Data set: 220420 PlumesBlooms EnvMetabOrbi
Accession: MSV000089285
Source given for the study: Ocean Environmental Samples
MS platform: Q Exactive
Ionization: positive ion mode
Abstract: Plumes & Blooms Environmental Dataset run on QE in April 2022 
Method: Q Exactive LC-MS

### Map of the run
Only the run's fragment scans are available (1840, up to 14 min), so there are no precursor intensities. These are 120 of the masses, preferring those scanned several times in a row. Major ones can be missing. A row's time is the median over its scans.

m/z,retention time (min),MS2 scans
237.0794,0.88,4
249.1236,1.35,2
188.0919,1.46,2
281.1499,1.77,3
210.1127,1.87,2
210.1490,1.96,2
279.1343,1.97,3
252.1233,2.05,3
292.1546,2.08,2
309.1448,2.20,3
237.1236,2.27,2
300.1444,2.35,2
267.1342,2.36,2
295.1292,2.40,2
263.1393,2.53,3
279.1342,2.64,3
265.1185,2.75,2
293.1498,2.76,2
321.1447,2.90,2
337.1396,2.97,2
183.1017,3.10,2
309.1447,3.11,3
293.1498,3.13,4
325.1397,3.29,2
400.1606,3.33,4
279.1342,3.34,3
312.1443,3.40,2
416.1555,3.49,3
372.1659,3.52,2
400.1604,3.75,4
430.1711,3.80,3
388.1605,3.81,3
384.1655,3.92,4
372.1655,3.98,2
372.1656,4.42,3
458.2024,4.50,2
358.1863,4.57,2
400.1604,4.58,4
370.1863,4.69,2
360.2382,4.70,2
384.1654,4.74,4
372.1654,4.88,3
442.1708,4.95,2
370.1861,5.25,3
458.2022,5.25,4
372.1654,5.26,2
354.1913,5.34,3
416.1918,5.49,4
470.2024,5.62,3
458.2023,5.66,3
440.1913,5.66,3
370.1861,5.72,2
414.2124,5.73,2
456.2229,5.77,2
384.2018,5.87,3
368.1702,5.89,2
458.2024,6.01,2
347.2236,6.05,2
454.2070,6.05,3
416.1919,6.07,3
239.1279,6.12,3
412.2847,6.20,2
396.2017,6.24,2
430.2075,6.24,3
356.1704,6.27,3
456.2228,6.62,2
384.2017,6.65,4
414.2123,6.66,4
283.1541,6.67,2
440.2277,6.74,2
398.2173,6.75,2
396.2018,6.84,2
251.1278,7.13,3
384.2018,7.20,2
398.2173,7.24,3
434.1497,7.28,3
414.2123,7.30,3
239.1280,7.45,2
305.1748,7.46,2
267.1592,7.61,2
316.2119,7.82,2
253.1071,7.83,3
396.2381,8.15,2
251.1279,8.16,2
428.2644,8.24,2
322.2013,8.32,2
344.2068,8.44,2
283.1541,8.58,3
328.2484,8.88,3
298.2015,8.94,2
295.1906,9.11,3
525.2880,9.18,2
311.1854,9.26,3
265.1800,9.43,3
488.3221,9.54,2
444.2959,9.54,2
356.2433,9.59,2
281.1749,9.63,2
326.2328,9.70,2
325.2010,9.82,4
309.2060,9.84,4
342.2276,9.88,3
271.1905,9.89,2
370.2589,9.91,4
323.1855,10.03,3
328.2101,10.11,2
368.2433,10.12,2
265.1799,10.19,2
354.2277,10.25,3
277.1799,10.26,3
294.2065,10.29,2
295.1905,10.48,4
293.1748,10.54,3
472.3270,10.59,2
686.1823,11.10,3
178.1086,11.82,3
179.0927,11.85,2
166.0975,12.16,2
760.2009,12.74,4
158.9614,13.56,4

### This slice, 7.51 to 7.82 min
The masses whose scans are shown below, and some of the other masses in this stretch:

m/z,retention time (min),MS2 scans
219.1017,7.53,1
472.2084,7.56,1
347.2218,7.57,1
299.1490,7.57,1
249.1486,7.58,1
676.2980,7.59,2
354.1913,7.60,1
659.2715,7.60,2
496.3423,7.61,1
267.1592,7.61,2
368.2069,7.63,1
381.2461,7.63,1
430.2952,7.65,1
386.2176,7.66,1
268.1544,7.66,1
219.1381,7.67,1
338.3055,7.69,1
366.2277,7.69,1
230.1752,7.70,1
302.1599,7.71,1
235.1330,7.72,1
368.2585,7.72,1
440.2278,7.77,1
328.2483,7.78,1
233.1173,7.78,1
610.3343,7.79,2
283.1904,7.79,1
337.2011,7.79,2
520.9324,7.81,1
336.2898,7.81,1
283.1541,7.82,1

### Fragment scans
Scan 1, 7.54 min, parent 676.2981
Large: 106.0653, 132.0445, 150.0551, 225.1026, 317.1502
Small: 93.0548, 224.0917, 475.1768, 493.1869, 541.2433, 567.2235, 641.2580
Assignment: Likely formula C35H38N4O9 ([M+NH4]+, ion C35H42N5O9+). Class: Benzene and substituted derivatives.
Possible structures for C35H38N4O9 [M+NH4]+ (probability): O=C(Nc1ccc(Cc2ccc(NC(=O)OCC(O)CO)cc2)cc1)Nc1ccc(Cc2ccc(NC(=O)OCC(O)CO)cc2)cc1 (in silico) (0.20); not listed (0.80)
Assigned peaks: 567.2235 C32H31N4O6+; 493.1869 C28H29O8+; 475.1768 C28H27O7+; 317.1502 C17H21N2O4+; 225.1026 C14H13N2O+; 224.0917 C11H14NO4+; 150.0551 C8H8NO2+; 132.0445 C8H6NO+; 106.0653 C7H8N+; 93.0548 C3H9O3+

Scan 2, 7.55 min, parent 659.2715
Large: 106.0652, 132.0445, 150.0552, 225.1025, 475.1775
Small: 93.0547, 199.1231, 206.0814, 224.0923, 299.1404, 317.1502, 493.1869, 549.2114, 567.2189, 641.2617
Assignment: Elutes with scan 1, and the two masses fit one molecule, C35H38N4O9, as [M+NH4]+ there and [M+H]+ here. So this ion is probably C35H39N4O9+.
Possible structures for C35H38N4O9 [M+H]+ (probability): O=C(Nc1ccc(Cc2ccc(NC(=O)OCC(O)CO)cc2)cc1)Nc1ccc(Cc2ccc(NC(=O)OCC(O)CO)cc2)cc1 (in silico) (0.20); not listed (0.80)
Assigned peaks: 549.2114 C31H33O9+; 475.1775 C31H25NO4+•; 317.1502 C17H21N2O4+; 225.1025 C14H13N2O+; 224.0923 C11H14NO4+; 199.1231 C13H15N2+; 150.0552 C8H8NO2+; 132.0445 C8H6NO+; 106.0652 C7H8N+

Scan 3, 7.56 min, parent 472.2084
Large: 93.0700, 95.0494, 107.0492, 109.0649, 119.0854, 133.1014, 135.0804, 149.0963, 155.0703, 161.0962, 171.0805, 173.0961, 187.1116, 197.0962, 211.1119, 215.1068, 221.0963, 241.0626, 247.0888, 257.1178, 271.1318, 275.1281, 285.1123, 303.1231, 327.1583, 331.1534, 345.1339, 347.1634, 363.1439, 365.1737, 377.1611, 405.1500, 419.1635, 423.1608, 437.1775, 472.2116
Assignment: Ion formula C23H35ClNO7+; adduct and structure open.
Assigned peaks: 472.2116 C23H35ClNO7+ precursor; 419.1635 C23H28ClO5+; 377.1611 C17H28ClNO6+•; 365.1737 C17H30ClO6+; 363.1439 C16H26ClNO6+•; 345.1339 C16H24ClNO5+•; 303.1231 C14H22ClNO4+•; 285.1123 C14H20ClNO3+•; 275.1281 C16H19O4+; 271.1318 C11H24ClO5+; 257.1178 C16H17O3+; 247.0888 C15H16ClO+; 241.0626 C12H14ClO3+; 221.0963 C16H13O+; 215.1068 C14H15O2+; 211.1119 C15H15O+; 197.0962 C14H13O+; 187.1116 C13H15O+; 173.0961 C12H13O+; 171.0805 C12H11O+; 161.0962 C11H13O+; 155.0703 C8H11O3+; 149.0963 C10H13O+; 135.0804 C9H11O+; 133.1014 C10H13+; 119.0854 C9H11+; 109.0649 C7H9O+; 107.0492 C7H7O+; 95.0494 C6H7O+; 93.0700 C7H9+

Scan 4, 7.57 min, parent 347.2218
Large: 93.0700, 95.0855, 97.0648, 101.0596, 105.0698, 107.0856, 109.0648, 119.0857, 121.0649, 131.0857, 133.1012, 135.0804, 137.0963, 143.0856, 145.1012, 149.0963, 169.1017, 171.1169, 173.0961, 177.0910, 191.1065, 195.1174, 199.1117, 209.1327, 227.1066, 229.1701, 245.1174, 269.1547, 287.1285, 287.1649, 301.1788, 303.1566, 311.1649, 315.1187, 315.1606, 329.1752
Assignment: Ion formula C21H31O4+; adduct and structure open.
Possible structures for C21H30O4 [M+H]+ (probability): Corticosterone, CC12CCC(=O)C=C1CCC1C2C(O)CC2(C)C(C(=O)CO)CCC12 (0.11); 2beta,21-Dihydroxypregn-4-ene-3,20-dione, CC12CC(O)C(=O)C=C1CCC1C2CCC2(C)C(C(=O)CO)CCC12 (0.05); not listed (0.84)
Assigned peaks: 287.1649 C18H23O3+; 269.1547 C18H21O2+; 245.1174 C15H17O3+; 199.1117 C14H15O+; 191.1065 C12H15O2+; 177.0910 C11H13O2+; 173.0961 C12H13O+; 171.1169 C13H15+; 169.1017 C13H13+; 149.0963 C10H13O+; 145.1012 C11H13+; 143.0856 C11H11+; 137.0963 C9H13O+; 135.0804 C9H11O+; 133.1012 C10H13+; 131.0857 C10H11+; 121.0649 C8H9O+; 119.0857 C9H11+; 109.0648 C7H9O+; 107.0856 C8H11+; 105.0698 C8H9+; 101.0596 C5H9O2+; 97.0648 C6H9O+; 95.0855 C7H11+; 93.0700 C7H9+

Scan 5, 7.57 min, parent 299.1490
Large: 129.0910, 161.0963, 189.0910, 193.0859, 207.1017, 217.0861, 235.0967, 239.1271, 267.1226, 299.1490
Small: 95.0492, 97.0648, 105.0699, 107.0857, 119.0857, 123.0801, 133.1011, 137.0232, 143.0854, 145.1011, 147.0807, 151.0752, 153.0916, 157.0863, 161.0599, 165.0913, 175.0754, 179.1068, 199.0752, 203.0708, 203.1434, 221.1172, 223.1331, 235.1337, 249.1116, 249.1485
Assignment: Likely formula C15H22O6 ([M+H]+, ion C15H23O6+).
Assigned peaks: 299.1490 C15H23O6+ precursor; 267.1226 C14H19O5+; 249.1116 C14H17O4+; 239.1271 C13H19O4+; 235.1337 C14H19O3+; 235.0967 C13H15O4+; 223.1331 C13H19O3+; 221.1172 C13H17O3+; 217.0861 C13H13O3+; 207.1017 C12H15O3+; 203.1434 C14H19O+; 203.0708 C12H11O3+; 199.0752 C13H11O2+; 193.0859 C11H13O3+; 189.0910 C12H13O2+; 179.1068 C11H15O2+; 165.0913 C10H13O2+; 161.0963 C11H13O+; 161.0599 C10H9O2+; 157.0863 C8H13O3+; 153.0916 C9H13O2+; 151.0752 C9H11O2+; 147.0807 C10H11O+; 145.1011 C11H13+; 143.0854 C11H11+; 137.0232 C7H5O3+; 133.1011 C10H13+; 129.0910 C7H13O2+; 123.0801 C8H11O+; 119.0857 C9H11+; 107.0857 C8H11+; 105.0699 C8H9+; 97.0648 C6H9O+; 95.0492 C6H7O+

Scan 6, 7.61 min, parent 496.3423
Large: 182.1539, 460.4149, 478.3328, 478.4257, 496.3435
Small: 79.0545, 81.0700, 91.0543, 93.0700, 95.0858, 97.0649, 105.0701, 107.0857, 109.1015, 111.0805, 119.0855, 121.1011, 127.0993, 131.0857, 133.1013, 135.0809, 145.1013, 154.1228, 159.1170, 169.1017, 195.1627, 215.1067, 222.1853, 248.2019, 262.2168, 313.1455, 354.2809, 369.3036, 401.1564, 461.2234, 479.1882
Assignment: Best ion formula, uncertain: C31H46NO4+.
Assigned peaks: 496.3435 C31H46NO4+ precursor; 478.3328 C31H44NO3+; 369.3036 C25H39NO+•; 262.2168 C17H28NO+; 248.2019 C16H26NO+; 222.1853 C14H24NO+; 215.1067 C14H15O2+; 182.1539 C11H20NO+; 169.1017 C13H13+; 159.1170 C12H15+; 154.1228 C9H16NO+; 145.1013 C11H13+; 135.0809 C9H11O+; 133.1013 C10H13+; 131.0857 C10H11+; 121.1011 C9H13+; 119.0855 C9H11+; 111.0805 C7H11O+; 109.1015 C8H13+; 107.0857 C8H11+; 105.0701 C8H9+; 97.0649 C6H9O+; 95.0858 C7H11+; 93.0700 C7H9+; 91.0543 C7H7+; 81.0700 C6H9+; 79.0545 C6H7+

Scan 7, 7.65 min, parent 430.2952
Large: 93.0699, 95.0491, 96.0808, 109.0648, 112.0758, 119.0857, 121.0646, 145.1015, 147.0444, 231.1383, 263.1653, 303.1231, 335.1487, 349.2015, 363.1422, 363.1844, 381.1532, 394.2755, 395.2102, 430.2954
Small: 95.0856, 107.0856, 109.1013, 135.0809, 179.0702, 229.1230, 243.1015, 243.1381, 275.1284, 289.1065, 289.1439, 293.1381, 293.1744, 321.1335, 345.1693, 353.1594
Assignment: Ion formula C26H40NO4+; adduct and structure open. A better scan would help confirm this.
Assigned peaks: 430.2954 C26H40NO4+ precursor; 394.2755 C26H36NO2+; 293.1744 C17H25O4+; 289.1439 C17H21O4+; 275.1284 C16H19O4+; 263.1653 C16H23O3+; 243.1381 C16H19O2+; 243.1015 C15H15O3+; 231.1383 C15H19O2+; 229.1230 C15H17O2+; 179.0702 C10H11O3+; 147.0444 C9H7O2+; 145.1015 C11H13+; 135.0809 C9H11O+; 121.0646 C8H9O+; 119.0857 C9H11+; 112.0758 C6H10NO+; 109.1013 C8H13+; 109.0648 C7H9O+; 107.0856 C8H11+; 96.0808 C6H10N+; 95.0856 C7H11+; 95.0491 C6H7O+; 93.0699 C7H9+

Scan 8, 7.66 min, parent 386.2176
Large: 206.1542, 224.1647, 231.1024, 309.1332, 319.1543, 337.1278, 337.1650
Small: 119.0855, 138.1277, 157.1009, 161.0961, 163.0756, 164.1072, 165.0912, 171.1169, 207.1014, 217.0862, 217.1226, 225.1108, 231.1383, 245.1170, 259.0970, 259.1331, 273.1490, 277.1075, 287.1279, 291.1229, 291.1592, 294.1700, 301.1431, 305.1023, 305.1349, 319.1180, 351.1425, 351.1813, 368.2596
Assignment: Likely formula C19H31NO7 ([M+H]+, ion C19H32NO7+).
Assigned peaks: 351.1813 C19H27O6+; 337.1650 C18H25O6+; 319.1543 C18H23O5+; 309.1332 C16H21O6+; 301.1431 C18H21O4+; 294.1700 C16H24NO4+; 291.1592 C17H23O4+; 291.1229 C16H19O5+; 287.1279 C17H19O4+; 273.1490 C17H21O3+; 259.1331 C16H19O3+; 224.1647 C13H22NO2+; 207.1014 C12H15O3+; 206.1542 C13H20NO+; 171.1169 C13H15+; 165.0912 C10H13O2+; 164.1072 C10H14NO+; 163.0756 C10H11O2+; 161.0961 C11H13O+; 157.1009 C12H13+; 138.1277 C9H16N+; 119.0855 C9H11+

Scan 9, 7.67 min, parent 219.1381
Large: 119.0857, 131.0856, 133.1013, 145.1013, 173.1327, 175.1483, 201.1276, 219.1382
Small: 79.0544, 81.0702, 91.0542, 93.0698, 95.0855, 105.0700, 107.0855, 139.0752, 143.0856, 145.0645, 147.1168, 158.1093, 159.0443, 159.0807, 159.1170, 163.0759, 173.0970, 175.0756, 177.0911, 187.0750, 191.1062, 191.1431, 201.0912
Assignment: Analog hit: parthenolide | C=C1C(=O)OC2C1CCC(C)=CCCC1(C)OC21 | [M+H-H2O]+ | delta -12.0000 | -C. That gives C14H19O2+. The link is tentative.
Assigned peaks: 219.1382 C14H19O2+ precursor; 201.1276 C14H17O+; 191.1431 C13H19O+; 191.1062 C12H15O2+; 177.0911 C11H13O2+; 175.1483 C13H19+; 175.0756 C11H11O2+; 173.1327 C13H17+; 173.0970 C12H13O+; 163.0759 C10H11O2+; 159.1170 C12H15+; 159.0807 C11H11O+; 147.1168 C11H15+; 145.1013 C11H13+; 145.0645 C10H9O+; 143.0856 C11H11+; 139.0752 C8H11O2+; 133.1013 C10H13+; 131.0856 C10H11+; 119.0857 C9H11+; 107.0855 C8H11+; 105.0700 C8H9+; 95.0855 C7H11+; 93.0698 C7H9+; 91.0542 C7H7+; 81.0702 C6H9+; 79.0544 C6H7+

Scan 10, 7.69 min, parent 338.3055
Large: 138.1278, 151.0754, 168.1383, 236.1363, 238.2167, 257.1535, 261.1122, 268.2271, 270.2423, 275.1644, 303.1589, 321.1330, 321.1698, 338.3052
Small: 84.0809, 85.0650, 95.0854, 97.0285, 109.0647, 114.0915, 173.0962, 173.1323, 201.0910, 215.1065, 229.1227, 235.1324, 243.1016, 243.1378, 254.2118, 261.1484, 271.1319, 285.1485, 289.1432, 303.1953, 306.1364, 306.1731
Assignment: Ion formula C21H40NO2+; adduct and structure open. A better scan would help confirm this.

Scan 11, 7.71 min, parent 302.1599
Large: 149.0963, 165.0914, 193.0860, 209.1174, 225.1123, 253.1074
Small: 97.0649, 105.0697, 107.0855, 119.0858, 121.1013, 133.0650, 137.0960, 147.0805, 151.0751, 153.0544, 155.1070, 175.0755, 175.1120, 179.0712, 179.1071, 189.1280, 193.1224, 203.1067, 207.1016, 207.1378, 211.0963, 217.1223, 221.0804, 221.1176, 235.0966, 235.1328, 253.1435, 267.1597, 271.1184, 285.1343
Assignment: Likely formula C14H20O6 ([M+NH4]+, ion C14H24NO6+).
Assigned peaks: 285.1343 C14H21O6+; 271.1184 C13H19O6+; 253.1074 C13H17O5+; 235.0966 C13H15O4+; 225.1123 C12H17O4+; 221.1176 C13H17O3+; 221.0804 C12H13O4+; 211.0963 C11H15O4+; 209.1174 C12H17O3+; 207.1378 C13H19O2+; 207.1016 C12H15O3+; 203.1067 C13H15O2+; 193.1224 C12H17O2+; 193.0860 C11H13O3+; 189.1280 C13H17O+; 179.1071 C11H15O2+; 175.1120 C12H15O+; 175.0755 C11H11O2+; 165.0914 C10H13O2+; 155.1070 C9H15O2+; 153.0544 C8H9O3+; 151.0751 C9H11O2+; 149.0963 C10H13O+; 147.0805 C10H11O+; 133.0650 C9H9O+; 121.1013 C9H13+; 119.0858 C9H11+; 107.0855 C8H11+; 105.0697 C8H9+; 97.0649 C6H9O+

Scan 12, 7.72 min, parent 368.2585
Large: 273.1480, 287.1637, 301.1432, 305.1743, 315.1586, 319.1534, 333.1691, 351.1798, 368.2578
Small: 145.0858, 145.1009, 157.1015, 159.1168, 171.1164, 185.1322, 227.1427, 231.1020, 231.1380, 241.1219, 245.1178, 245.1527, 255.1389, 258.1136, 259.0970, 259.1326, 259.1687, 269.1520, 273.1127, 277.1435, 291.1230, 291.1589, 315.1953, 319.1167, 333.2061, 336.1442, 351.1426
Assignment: By mass alone: 159.1168 C12H15+, 157.1015 C12H13+, 145.1009 C11H13+, 145.0858 C7H13O3+.

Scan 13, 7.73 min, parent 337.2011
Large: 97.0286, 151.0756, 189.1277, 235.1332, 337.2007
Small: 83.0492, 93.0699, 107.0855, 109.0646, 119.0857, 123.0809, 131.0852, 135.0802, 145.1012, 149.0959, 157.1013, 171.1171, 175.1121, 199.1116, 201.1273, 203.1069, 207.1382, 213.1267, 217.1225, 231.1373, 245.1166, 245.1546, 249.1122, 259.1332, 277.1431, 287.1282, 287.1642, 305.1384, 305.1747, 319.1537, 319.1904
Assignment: Ion formula C19H29O5+; adduct and structure open.
Assigned peaks: 337.2007 C19H29O5+ precursor; 319.1904 C19H27O4+; 305.1747 C18H25O4+; 287.1642 C18H23O3+; 277.1431 C16H21O4+; 259.1332 C16H19O3+; 249.1122 C14H17O4+; 245.1546 C16H21O2+; 235.1332 C14H19O3+; 231.1373 C15H19O2+; 217.1225 C14H17O2+; 207.1382 C13H19O2+; 203.1069 C13H15O2+; 201.1273 C14H17O+; 189.1277 C13H17O+; 175.1121 C12H15O+; 171.1171 C13H15+; 157.1013 C12H13+; 151.0756 C9H11O2+; 149.0959 C10H13O+; 145.1012 C11H13+; 135.0802 C9H11O+; 131.0852 C10H11+; 123.0809 C8H11O+; 119.0857 C9H11+; 109.0646 C7H9O+; 107.0855 C8H11+; 97.0286 C5H5O2+; 93.0699 C7H9+; 83.0492 C5H7O+

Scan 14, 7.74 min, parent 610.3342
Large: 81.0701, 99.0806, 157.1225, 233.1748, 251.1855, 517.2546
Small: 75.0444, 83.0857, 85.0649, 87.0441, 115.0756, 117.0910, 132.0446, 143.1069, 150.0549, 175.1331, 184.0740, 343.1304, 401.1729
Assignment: Likely formula C30H44N2O10 ([M+NH4]+, ion C30H48N3O10+).
Assigned peaks: 517.2546 C27H37N2O8+; 251.1855 C12H27O5+; 233.1748 C12H25O4+; 175.1331 C9H19O3+; 157.1225 C9H17O2+; 150.0549 C8H8NO2+; 143.1069 C8H15O2+; 132.0446 C8H6NO+; 117.0910 C6H13O2+; 99.0806 C6H11O+; 87.0441 C4H7O2+; 85.0649 C5H9O+; 83.0857 C6H11+; 81.0701 C6H9+

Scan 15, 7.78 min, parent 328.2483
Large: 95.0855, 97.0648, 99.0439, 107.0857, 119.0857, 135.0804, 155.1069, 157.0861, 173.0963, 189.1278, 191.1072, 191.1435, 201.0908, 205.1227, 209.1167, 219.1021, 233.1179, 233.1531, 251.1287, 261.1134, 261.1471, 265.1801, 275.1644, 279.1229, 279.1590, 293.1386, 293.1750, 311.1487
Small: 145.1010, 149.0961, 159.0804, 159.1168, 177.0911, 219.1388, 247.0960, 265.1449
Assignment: Likely formula C18H30O4 ([M+NH4]+, ion C18H34NO4+). Much of the strong signal is not assigned to this ion.

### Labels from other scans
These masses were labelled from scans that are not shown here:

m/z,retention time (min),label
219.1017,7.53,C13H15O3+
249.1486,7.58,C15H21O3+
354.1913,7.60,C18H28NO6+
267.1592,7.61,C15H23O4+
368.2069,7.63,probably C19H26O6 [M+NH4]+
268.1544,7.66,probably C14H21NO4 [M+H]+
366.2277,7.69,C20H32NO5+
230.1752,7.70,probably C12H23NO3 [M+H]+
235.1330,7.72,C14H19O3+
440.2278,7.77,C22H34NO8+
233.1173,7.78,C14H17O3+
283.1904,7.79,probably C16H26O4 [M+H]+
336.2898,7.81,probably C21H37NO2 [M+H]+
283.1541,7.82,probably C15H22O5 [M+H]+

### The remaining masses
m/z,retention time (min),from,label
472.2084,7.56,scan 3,C23H35ClNO7+
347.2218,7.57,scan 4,C21H31O4+
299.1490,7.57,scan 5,probably C15H22O6 [M+H]+
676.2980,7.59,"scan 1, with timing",probably [M+NH4]+ of the molecule that gives 659.2715 (C35H38N4O9)
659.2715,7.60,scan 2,probably C35H38N4O9 [M+H]+
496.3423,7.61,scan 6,tentatively C31H46NO4+
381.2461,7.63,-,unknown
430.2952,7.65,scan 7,probably C26H40NO4+
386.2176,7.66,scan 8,probably C19H31NO7 [M+H]+
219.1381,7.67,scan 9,C14H19O2+
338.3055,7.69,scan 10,probably C21H40NO2+
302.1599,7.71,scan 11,probably C14H20O6 [M+NH4]+
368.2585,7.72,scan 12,unknown
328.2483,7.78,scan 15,probably C18H30O4 [M+NH4]+ (the spectrum may be mixed)
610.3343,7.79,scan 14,probably C30H44N2O10 [M+NH4]+
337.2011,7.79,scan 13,C19H29O5+
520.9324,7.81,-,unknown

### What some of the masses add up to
- At 7.60 min, 2 masses probably come from one molecule, C35H38N4O9: 659.2715 [M+H]+ and 676.2980 [M+NH4]+.